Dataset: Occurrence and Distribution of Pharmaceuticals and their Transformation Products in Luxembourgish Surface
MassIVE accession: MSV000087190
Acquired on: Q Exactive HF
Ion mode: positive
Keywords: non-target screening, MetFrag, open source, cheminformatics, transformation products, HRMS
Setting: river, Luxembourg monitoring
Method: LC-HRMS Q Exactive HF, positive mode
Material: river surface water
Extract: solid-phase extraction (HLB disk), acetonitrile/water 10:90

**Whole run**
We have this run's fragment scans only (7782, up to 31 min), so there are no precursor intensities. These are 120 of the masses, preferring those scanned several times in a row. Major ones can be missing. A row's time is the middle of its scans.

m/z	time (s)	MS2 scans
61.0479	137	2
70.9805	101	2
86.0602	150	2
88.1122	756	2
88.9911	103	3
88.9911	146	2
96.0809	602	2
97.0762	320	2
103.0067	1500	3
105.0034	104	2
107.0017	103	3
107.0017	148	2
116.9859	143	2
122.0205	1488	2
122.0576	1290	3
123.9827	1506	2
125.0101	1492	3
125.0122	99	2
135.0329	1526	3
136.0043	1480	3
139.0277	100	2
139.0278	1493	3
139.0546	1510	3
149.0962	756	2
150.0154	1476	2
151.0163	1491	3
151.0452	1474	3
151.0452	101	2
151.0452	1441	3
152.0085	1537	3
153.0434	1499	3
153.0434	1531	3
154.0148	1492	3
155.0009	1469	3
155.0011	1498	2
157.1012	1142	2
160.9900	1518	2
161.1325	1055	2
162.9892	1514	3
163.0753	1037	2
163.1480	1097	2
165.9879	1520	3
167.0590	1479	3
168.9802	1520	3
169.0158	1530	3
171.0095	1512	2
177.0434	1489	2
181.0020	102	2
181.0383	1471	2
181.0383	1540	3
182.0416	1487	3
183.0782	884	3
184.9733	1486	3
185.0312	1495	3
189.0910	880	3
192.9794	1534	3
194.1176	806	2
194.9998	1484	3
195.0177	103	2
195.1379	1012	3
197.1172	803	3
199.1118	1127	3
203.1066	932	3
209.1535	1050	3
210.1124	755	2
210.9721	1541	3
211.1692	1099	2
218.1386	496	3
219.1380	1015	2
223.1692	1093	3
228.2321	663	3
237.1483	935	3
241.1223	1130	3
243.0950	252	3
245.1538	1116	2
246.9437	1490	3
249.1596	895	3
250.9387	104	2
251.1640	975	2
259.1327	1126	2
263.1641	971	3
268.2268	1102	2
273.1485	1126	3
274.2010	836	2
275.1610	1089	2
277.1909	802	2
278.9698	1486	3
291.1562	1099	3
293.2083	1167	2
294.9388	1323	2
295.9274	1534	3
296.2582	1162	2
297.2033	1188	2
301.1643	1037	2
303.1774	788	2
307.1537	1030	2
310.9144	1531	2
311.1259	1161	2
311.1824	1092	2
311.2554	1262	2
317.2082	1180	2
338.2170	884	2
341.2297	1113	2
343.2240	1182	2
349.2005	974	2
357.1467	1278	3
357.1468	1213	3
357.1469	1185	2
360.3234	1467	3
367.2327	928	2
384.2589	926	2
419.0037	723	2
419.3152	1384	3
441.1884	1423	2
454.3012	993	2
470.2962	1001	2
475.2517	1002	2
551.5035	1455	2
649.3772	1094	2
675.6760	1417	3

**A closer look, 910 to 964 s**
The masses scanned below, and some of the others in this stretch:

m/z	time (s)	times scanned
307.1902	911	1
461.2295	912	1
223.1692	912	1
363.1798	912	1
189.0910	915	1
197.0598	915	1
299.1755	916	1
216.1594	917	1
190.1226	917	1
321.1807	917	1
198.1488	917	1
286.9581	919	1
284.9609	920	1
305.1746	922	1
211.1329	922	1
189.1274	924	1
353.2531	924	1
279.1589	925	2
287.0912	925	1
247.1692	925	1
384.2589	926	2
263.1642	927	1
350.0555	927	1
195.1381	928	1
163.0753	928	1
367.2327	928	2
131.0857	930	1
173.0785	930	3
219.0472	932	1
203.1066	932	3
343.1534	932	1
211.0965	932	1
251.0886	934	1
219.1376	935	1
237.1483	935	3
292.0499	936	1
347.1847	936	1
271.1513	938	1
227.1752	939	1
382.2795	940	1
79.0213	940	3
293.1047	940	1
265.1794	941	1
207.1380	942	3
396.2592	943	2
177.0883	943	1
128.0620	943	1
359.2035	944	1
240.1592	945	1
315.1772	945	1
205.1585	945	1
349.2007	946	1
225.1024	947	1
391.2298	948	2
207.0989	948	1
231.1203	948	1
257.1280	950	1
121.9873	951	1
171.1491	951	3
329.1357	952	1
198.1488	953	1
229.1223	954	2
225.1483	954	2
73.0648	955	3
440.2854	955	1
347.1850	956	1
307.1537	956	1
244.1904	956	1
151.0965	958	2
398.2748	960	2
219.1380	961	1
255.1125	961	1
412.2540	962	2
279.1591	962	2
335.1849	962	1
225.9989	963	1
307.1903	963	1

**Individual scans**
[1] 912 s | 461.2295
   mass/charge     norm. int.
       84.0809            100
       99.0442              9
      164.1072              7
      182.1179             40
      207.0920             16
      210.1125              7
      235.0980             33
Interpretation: Composition C25H29N6O3+; not identified further. Estimated probability 0.96. Likely class: Benzene and substituted derivatives.
Assigned peaks:
- 235.0980 C14H11N4+
- 210.1125 C11H16NO3+
- 207.0920 C14H11N2+
- 182.1179 C10H16NO2+
- 164.1072 C10H14NO+
- 99.0442 C5H7O2+
- 84.0809 C5H10N+

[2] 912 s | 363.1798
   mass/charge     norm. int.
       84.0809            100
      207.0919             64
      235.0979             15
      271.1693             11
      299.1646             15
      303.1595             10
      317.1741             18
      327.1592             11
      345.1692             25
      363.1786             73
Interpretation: Precursor loses H2O to 345.1692, 2 H2O to 327.1592, CH2O2 to 317.1741, CH2O2 + H2O to 299.1646. By mass alone: 84.0809 C5H10N+. Often a marker: 84.0809 (lysine or pipecolate immonium); isomers are possible.

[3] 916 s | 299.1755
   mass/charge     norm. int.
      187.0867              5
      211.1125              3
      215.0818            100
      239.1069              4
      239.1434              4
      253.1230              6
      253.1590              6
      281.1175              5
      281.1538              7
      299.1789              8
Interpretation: Best ion formula, uncertain: C18H23N2O2+. Estimated probability 0.76.
Assigned peaks:
- 299.1789 C18H23N2O2+ precursor
- 253.1230 C17H17O2+ loss of CH6N2
- 239.1069 C16H15O2+ loss of C2H8N2
- 215.0818 C12H11N2O2+ loss of C6H12
- 187.0867 C11H11N2O+

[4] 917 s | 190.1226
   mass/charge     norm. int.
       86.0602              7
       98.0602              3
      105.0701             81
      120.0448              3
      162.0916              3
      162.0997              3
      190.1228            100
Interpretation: Composition C12H16NO+; not identified further. Estimated probability 1.00.
Assigned peaks:
- 190.1228 C12H16NO+ precursor
- 105.0701 C8H9+ loss of C4H7NO
- 86.0602 C4H8NO+

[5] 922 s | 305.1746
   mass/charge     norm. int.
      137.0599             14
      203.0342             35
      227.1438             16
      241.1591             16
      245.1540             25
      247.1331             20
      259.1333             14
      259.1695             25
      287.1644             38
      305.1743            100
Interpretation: Composition C18H25O4+; not identified further. Estimated probability 0.99.
Assigned peaks:
- 305.1743 C18H25O4+ precursor
- 287.1644 C18H23O3+ loss of H2O
- 259.1695 C17H23O2+ loss of CH2O2
- 259.1333 C16H19O3+ loss of C2H6O
- 247.1331 C15H19O3+ loss of C3H6O
- 245.1540 C16H21O2+ loss of C2H4O2
- 241.1591 C17H21O+ loss of CH2O2 + H2O
- 227.1438 C16H19O+ loss of C2H6O3
- 137.0599 C8H9O2+

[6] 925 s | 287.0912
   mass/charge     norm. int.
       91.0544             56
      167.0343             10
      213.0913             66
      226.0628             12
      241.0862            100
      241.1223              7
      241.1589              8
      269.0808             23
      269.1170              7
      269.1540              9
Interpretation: C16H15O5+; most likely C16H14O5 as [M+H]+. No structure assigned. Estimated probability 0.85.
Assigned peaks:
- 269.0808 C16H13O4+ loss of H2O
- 241.0862 C15H13O3+ loss of CH2O2
- 226.0628 C14H10O3+•
- 213.0913 C14H13O2+ loss of C2H2O3
- 167.0343 C8H7O4+
- 91.0544 C7H7+

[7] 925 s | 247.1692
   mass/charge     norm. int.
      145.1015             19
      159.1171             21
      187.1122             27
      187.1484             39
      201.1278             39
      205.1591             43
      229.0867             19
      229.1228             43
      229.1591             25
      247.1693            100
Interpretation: Composition C16H23O2+; not identified further. Estimated probability 1.00.
Assigned peaks:
- 247.1693 C16H23O2+ precursor
- 229.1591 C16H21O+ loss of H2O
- 205.1591 C14H21O+ loss of C2H2O
- 201.1278 C14H17O+ loss of C2H6O
- 187.1484 C14H19+ loss of C2H4O2
- 187.1122 C13H15O+ loss of C3H8O
- 159.1171 C12H15+ loss of C4H8O2
- 145.1015 C11H13+

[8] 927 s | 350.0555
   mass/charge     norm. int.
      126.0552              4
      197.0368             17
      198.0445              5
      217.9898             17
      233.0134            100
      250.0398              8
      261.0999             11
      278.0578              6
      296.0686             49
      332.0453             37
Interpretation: Ranked ion formulas (unconfirmed): C14H18Cl2NO5+ 0.35. Precursor loses H2O to 332.0453.

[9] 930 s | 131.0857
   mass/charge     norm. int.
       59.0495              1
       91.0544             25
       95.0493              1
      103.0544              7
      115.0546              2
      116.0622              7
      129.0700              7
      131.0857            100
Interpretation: Composition C10H11+; not identified further. Estimated probability 1.00. Likely class: Benzene and substituted derivatives.
Assigned peaks:
- 131.0857 C10H11+ precursor
- 116.0622 C9H8+•
- 115.0546 C9H7+ loss of CH4
- 103.0544 C8H7+ loss of C2H4
- 91.0544 C7H7+ loss of C3H4

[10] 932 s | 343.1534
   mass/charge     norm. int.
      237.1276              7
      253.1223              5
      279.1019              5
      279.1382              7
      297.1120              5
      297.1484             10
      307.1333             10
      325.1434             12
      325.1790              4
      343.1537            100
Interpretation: Composition C20H23O5+; not identified further. Estimated probability 1.00.
Assigned peaks:
- 343.1537 C20H23O5+ precursor
- 325.1434 C20H21O4+ loss of H2O
- 307.1333 C20H19O3+ loss of 2 H2O
- 297.1484 C19H21O3+ loss of CH2O2
- 297.1120 C18H17O4+ loss of C2H6O
- 279.1382 C19H19O2+ loss of CH2O2 + H2O
- 279.1019 C18H15O3+
- 253.1223 C17H17O2+ loss of C3H6O3
- 237.1276 C17H17O+

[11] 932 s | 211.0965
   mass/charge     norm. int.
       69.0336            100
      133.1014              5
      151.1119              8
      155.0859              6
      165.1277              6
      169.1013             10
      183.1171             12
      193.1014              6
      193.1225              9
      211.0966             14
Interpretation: Composition C11H15O4+; not identified further. Estimated probability 0.97.
Assigned peaks:
- 211.0966 C11H15O4+ precursor
- 133.1014 C10H13+ loss of CH2O4
- 69.0336 C4H5O+

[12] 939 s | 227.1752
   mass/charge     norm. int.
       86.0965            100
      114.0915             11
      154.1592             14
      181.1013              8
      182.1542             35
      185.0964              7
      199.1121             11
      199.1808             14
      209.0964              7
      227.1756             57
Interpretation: Best ion formula, uncertain: C12H23N2O2+. This spectrum alone may not be enough to confirm it. Estimated probability 0.73.
Ranked candidates for C12H22N2O2 [M+H]+:
- Cyclo(L-leucyl-leucyl), CC(C)CC1NC(=O)C(CC(C)C)NC1=O, p=0.21
- Cyclo-(Leu-Ile), CCC(C)C1N=C(O)C(CC(C)C)N=C1O, p=0.06
- cyclo(L-isoleucyl-isoleucyl), CCC(C)C1NC(=O)C(C(C)CC)NC1=O, p=0.04
- something else, p=0.69
Assigned peaks:
- 227.1756 C12H23N2O2+ precursor
- 199.1808 C11H23N2O+ loss of CO
- 182.1542 C11H20NO+ loss of CH3NO
- 154.1592 C10H20N+ loss of C2H3NO2
- 114.0915 C6H12NO+
- 86.0965 C5H12N+

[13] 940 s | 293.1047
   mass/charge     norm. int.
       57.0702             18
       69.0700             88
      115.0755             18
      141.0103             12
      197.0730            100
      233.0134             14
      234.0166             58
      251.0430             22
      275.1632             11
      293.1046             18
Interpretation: By mass alone: 115.0755 C6H11O2+, 69.0700 C5H9+, 57.0702 C4H9+.

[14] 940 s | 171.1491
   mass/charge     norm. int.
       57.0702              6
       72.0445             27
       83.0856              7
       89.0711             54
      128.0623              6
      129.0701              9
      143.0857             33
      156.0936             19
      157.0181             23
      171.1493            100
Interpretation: [M+H]+ of C9H18N2O; a weak lead is 3-Cyclohexyl-1,1-dimethylurea, CN(C)C(=O)NC1CCCCC1 or something close to it. Estimated probability 0.54.
Ranked candidates for C9H18N2O [M+H]+:
- 3-Cyclohexyl-1,1-dimethylurea, CN(C)C(=O)NC1CCCCC1, p=0.27
- something else, p=0.73
Assigned peaks:
- 171.1493 C9H19N2O+ precursor
- 89.0711 C3H9N2O+ loss of C6H10
- 83.0856 C6H11+ loss of C3H8N2O
- 72.0445 C3H6NO+ loss of C6H13N
- 57.0702 C4H9+

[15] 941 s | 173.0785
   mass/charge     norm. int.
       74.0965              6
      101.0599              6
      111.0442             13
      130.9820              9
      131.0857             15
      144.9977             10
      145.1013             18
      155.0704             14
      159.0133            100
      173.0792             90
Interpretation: Best ion formula, uncertain: C6H14NaO4+. This ion alone may not settle the call.

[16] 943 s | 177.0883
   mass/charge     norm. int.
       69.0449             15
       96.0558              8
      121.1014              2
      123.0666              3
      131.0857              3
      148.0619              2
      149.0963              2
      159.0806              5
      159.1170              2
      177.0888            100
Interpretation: Best ion formula, uncertain: C7H9N6+. Estimated probability 0.81.
Assigned peaks:
- 177.0888 C7H9N6+ precursor
- 148.0619 C6H6N5+ loss of CH3N
- 123.0666 C5H7N4+ loss of C2H2N2
- 96.0558 C4H6N3+ loss of C3H3N3
- 69.0449 C3H5N2+

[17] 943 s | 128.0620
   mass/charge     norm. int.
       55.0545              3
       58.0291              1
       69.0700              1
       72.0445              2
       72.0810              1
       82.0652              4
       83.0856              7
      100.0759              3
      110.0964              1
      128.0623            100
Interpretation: No confident match or formula.

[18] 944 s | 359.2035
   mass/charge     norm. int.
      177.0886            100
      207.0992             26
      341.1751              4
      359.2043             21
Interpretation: Composition C14H27N6O5+; not identified further. Estimated probability 0.95. Likely class: Organonitrogen compounds. A better scan would help confirm this.
Assigned peaks:
- 359.2043 C14H27N6O5+ precursor
- 177.0886 C7H9N6+

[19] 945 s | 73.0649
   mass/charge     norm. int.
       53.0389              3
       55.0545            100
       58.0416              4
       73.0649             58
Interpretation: C4H9O+; most likely C4H8O as [M+H]+. No structure assigned. Estimated probability 0.95. Likely class: Organooxygen compounds.
Ranked candidates for C4H8O [M+H]+:
- Butanone, CCC(C)=O, p=0.47
- 2-methylpropanal, CC(C)C=O, p=0.11
- something else, p=0.42
Assigned peaks:
- 73.0649 C4H9O+ precursor
- 55.0545 C4H7+ loss of H2O

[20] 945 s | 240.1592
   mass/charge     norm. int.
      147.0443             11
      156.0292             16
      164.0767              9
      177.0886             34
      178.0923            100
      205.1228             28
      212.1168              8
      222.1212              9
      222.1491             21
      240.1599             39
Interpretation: Best ion formula, uncertain: C13H22NO3+.

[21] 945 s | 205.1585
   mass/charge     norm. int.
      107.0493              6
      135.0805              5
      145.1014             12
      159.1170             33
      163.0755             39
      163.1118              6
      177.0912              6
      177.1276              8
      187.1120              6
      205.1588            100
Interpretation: Composition C14H21O+; not identified further. Estimated probability 1.00.
Assigned peaks:
- 205.1588 C14H21O+ precursor
- 177.1276 C12H17O+ loss of C2H4
- 163.1118 C11H15O+ loss of C3H6
- 159.1170 C12H15+ loss of C2H6O
- 145.1014 C11H13+ loss of C3H8O
- 135.0805 C9H11O+ loss of C5H10
- 107.0493 C7H7O+ loss of C7H14

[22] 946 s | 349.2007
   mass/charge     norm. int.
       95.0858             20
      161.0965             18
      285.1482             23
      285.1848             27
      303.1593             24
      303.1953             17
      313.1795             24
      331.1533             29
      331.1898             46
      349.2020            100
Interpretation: C20H29O5+; most likely C20H28O5 as [M+H]+. No structure assigned. Estimated probability 0.84.
Assigned peaks:
- 349.2020 C20H29O5+ precursor
- 331.1898 C20H27O4+ loss of H2O
- 313.1795 C20H25O3+ loss of 2 H2O
- 303.1953 C19H27O3+ loss of CH2O2
- 303.1593 C18H23O4+ loss of C2H6O
- 285.1848 C19H25O2+ loss of CH2O2 + H2O
- 285.1482 C18H21O3+
- 161.0965 C11H13O+
- 95.0858 C7H11+

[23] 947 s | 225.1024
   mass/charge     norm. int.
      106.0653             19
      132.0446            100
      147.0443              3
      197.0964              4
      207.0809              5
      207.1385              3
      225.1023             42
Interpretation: Composition C14H13N2O+; not identified further. Estimated probability 1.00.
Assigned peaks:
- 225.1023 C14H13N2O+ precursor
- 132.0446 C8H6NO+ loss of C6H7N
- 106.0653 C7H8N+

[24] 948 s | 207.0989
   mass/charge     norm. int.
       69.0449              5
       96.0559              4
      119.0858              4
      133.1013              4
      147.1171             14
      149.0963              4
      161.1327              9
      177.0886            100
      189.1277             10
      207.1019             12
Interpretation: C12H15O3+; most likely C12H14O3 as [M+H]+. No structure assigned.

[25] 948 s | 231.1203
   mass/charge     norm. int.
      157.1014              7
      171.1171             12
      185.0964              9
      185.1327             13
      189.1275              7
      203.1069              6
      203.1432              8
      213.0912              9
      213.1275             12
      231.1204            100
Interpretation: By mass alone: 171.1171 C13H15+, 157.1014 C12H13+.

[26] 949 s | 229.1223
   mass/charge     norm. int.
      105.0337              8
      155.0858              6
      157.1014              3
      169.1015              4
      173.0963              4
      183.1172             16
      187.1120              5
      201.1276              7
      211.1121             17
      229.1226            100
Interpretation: Composition C15H17O2+; not identified further. Estimated probability 1.00.
Assigned peaks:
- 229.1226 C15H17O2+ precursor
- 211.1121 C15H15O+ loss of H2O
- 201.1276 C14H17O+ loss of CO
- 187.1120 C13H15O+ loss of C2H2O
- 183.1172 C14H15+ loss of CH2O2
- 173.0963 C12H13O+ loss of C3H4O
- 169.1015 C13H13+ loss of C2H4O2
- 157.1014 C12H13+ loss of C3H4O2
- 155.0858 C12H11+ loss of C3H6O2
- 105.0337 C7H5O+

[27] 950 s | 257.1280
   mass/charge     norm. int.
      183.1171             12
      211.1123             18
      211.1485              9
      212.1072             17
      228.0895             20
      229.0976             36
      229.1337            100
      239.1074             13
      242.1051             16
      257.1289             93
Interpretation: Composition C15H17N2O2+; not identified further. Estimated probability 1.00.
Assigned peaks:
- 257.1289 C15H17N2O2+ precursor
- 242.1051 C14H14N2O2+•
- 229.1337 C14H17N2O+ loss of CO
- 229.0976 C13H13N2O2+ loss of C2H4
- 228.0895 C13H12N2O2+•
- 212.1072 C14H14NO+ loss of CH3NO
- 183.1171 C14H15+ loss of CH2N2O2

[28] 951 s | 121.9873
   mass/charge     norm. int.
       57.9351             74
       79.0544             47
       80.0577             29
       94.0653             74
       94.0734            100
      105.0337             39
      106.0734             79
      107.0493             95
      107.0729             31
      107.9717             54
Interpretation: No annotation.

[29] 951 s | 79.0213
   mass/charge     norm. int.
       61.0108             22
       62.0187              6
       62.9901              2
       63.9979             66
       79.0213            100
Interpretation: Best structure, with high confidence: Dimethyl sulfoxide, C[S+](C)[O-] (C2H6OS, [M+H]+). Estimated probability 0.90.
Ranked candidates for C2H6OS [M+H]+:
- Dimethyl sulfoxide, C[S+](C)[O-], p=0.90
- something else, p=0.10
Assigned peaks:
- 79.0213 C2H7OS+ precursor
- 61.0108 C2H5S+ loss of H2O

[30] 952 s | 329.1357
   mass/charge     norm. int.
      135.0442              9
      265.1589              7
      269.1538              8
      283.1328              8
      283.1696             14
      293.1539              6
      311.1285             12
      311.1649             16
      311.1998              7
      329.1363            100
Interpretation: Not annotated.

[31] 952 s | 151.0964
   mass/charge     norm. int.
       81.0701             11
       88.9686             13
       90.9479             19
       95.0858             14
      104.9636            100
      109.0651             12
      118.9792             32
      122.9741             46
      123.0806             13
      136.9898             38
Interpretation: C6H15O4+; most likely C6H14O4 as [M+H]+. No structure assigned. Much of the strong signal is not assigned to this ion.

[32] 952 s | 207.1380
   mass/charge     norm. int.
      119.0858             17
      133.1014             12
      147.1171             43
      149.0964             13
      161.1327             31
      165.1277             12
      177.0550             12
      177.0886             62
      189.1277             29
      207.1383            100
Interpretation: Composition C13H19O2+; not identified further. Estimated probability 1.00.
Assigned peaks:
- 207.1383 C13H19O2+ precursor
- 189.1277 C13H17O+ loss of H2O
- 165.1277 C11H17O+ loss of C2H2O
- 161.1327 C12H17+ loss of CH2O2
- 149.0964 C10H13O+ loss of C3H6O
- 147.1171 C11H15+ loss of C2H4O2
- 133.1014 C10H13+ loss of C3H6O2
- 119.0858 C9H11+ loss of C4H8O2

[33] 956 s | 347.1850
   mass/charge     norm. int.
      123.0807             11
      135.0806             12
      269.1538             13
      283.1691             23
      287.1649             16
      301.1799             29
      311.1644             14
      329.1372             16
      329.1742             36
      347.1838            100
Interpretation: Composition C20H27O5+; not identified further. Estimated probability 1.00.
Assigned peaks:
- 347.1838 C20H27O5+ precursor
- 329.1742 C20H25O4+ loss of H2O
- 311.1644 C20H23O3+ loss of 2 H2O
- 301.1799 C19H25O3+ loss of CH2O2
- 287.1649 C18H23O3+ loss of C2H4O2
- 283.1691 C19H23O2+ loss of CH2O2 + H2O
- 269.1538 C18H21O2+ loss of C2H6O3
- 135.0806 C9H11O+
- 123.0807 C8H11O+

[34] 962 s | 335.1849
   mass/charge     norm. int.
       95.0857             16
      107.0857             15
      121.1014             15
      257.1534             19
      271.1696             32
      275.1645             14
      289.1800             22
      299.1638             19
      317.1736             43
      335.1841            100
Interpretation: Composition C19H27O5+; not identified further. Estimated probability 1.00.
Assigned peaks:
- 335.1841 C19H27O5+ precursor
- 299.1638 C19H23O3+ loss of 2 H2O
- 289.1800 C18H25O3+ loss of CH2O2
- 275.1645 C17H23O3+ loss of C2H4O2
- 271.1696 C18H23O2+ loss of CH2O2 + H2O
- 257.1534 C17H21O2+ loss of C2H6O3
- 121.1014 C9H13+
- 107.0857 C8H11+
- 95.0857 C7H11+

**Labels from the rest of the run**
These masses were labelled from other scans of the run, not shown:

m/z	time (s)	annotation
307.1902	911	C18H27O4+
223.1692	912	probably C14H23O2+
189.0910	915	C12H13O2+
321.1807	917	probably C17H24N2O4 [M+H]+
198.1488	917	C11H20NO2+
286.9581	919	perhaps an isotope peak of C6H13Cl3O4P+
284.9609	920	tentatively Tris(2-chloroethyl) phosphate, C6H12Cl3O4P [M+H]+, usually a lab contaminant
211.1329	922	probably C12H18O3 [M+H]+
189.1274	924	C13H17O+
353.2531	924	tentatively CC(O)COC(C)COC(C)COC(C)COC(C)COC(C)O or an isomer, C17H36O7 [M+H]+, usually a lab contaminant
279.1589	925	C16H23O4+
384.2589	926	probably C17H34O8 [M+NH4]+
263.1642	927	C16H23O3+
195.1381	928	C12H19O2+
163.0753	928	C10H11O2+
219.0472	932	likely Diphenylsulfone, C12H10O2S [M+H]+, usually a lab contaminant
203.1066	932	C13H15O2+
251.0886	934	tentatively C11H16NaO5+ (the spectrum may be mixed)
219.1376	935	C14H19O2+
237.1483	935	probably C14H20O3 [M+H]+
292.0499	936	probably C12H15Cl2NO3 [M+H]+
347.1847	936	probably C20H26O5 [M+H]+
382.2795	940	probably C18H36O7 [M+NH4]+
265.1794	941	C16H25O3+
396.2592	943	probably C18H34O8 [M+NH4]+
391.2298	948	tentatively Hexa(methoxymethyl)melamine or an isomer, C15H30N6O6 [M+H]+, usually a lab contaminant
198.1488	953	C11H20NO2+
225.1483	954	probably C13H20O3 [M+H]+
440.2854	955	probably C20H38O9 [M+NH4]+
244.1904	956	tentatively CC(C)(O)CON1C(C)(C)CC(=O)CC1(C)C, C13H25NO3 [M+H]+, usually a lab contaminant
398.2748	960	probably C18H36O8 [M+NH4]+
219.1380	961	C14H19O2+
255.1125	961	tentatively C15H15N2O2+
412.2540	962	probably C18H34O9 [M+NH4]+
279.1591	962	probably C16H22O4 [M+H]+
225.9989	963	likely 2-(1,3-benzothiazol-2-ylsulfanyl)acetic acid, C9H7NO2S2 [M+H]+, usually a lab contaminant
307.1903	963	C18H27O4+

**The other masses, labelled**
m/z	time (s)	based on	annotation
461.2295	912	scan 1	C25H29N6O3+
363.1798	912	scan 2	unknown
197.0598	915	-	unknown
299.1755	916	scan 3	tentatively C18H23N2O2+
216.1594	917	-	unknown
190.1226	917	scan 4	C12H16NO+
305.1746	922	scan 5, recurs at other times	C18H25O4+ (perhaps background, or a peak's tail)
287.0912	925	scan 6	probably C16H14O5 [M+H]+
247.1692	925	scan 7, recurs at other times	C16H23O2+ (perhaps background, or a peak's tail)
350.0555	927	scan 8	unknown
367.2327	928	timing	probably [M+H]+ of the molecule that gives 384.2589 (C17H34O8)
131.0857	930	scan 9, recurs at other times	C10H11+ (perhaps background, or a peak's tail)
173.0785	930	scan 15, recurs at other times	tentatively C6H14NaO4+ (perhaps background, or a peak's tail)
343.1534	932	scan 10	C20H23O5+
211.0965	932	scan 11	C11H15O4+
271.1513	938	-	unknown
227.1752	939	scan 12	tentatively C12H23N2O2+
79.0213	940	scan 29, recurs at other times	Dimethyl sulfoxide, C2H6OS [M+H]+, usually a lab contaminant (perhaps background, or a peak's tail)
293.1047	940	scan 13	unknown
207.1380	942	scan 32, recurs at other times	C13H19O2+ (perhaps background, or a peak's tail)
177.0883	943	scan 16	tentatively C7H9N6+
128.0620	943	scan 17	unknown
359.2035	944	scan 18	probably C14H27N6O5+
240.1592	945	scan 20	tentatively C13H22NO3+
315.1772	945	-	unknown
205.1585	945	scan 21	C14H21O+
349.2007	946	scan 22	probably C20H28O5 [M+H]+
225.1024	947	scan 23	C14H13N2O+
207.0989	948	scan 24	probably C12H14O3 [M+H]+
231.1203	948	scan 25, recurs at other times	unknown (perhaps background, or a peak's tail)
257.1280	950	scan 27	C15H17N2O2+
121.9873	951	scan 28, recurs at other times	unknown (perhaps background, or a peak's tail)
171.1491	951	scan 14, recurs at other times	tentatively 3-Cyclohexyl-1,1-dimethylurea or an isomer, C9H18N2O [M+H]+ (perhaps background, or a peak's tail)
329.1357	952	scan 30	unknown
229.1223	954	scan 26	C15H17O2+
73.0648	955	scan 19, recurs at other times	probably C4H8O [M+H]+ (perhaps background, or a peak's tail)
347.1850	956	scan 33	C20H27O5+
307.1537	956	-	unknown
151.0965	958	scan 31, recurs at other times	probably C6H14O4 [M+H]+ (the spectrum may be mixed) (perhaps background, or a peak's tail)
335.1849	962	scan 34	C19H27O5+

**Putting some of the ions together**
- At 926 s, 2 masses probably come from one molecule, C17H34O8: 384.2589 [M+NH4]+ and 367.2327 [M+H]+.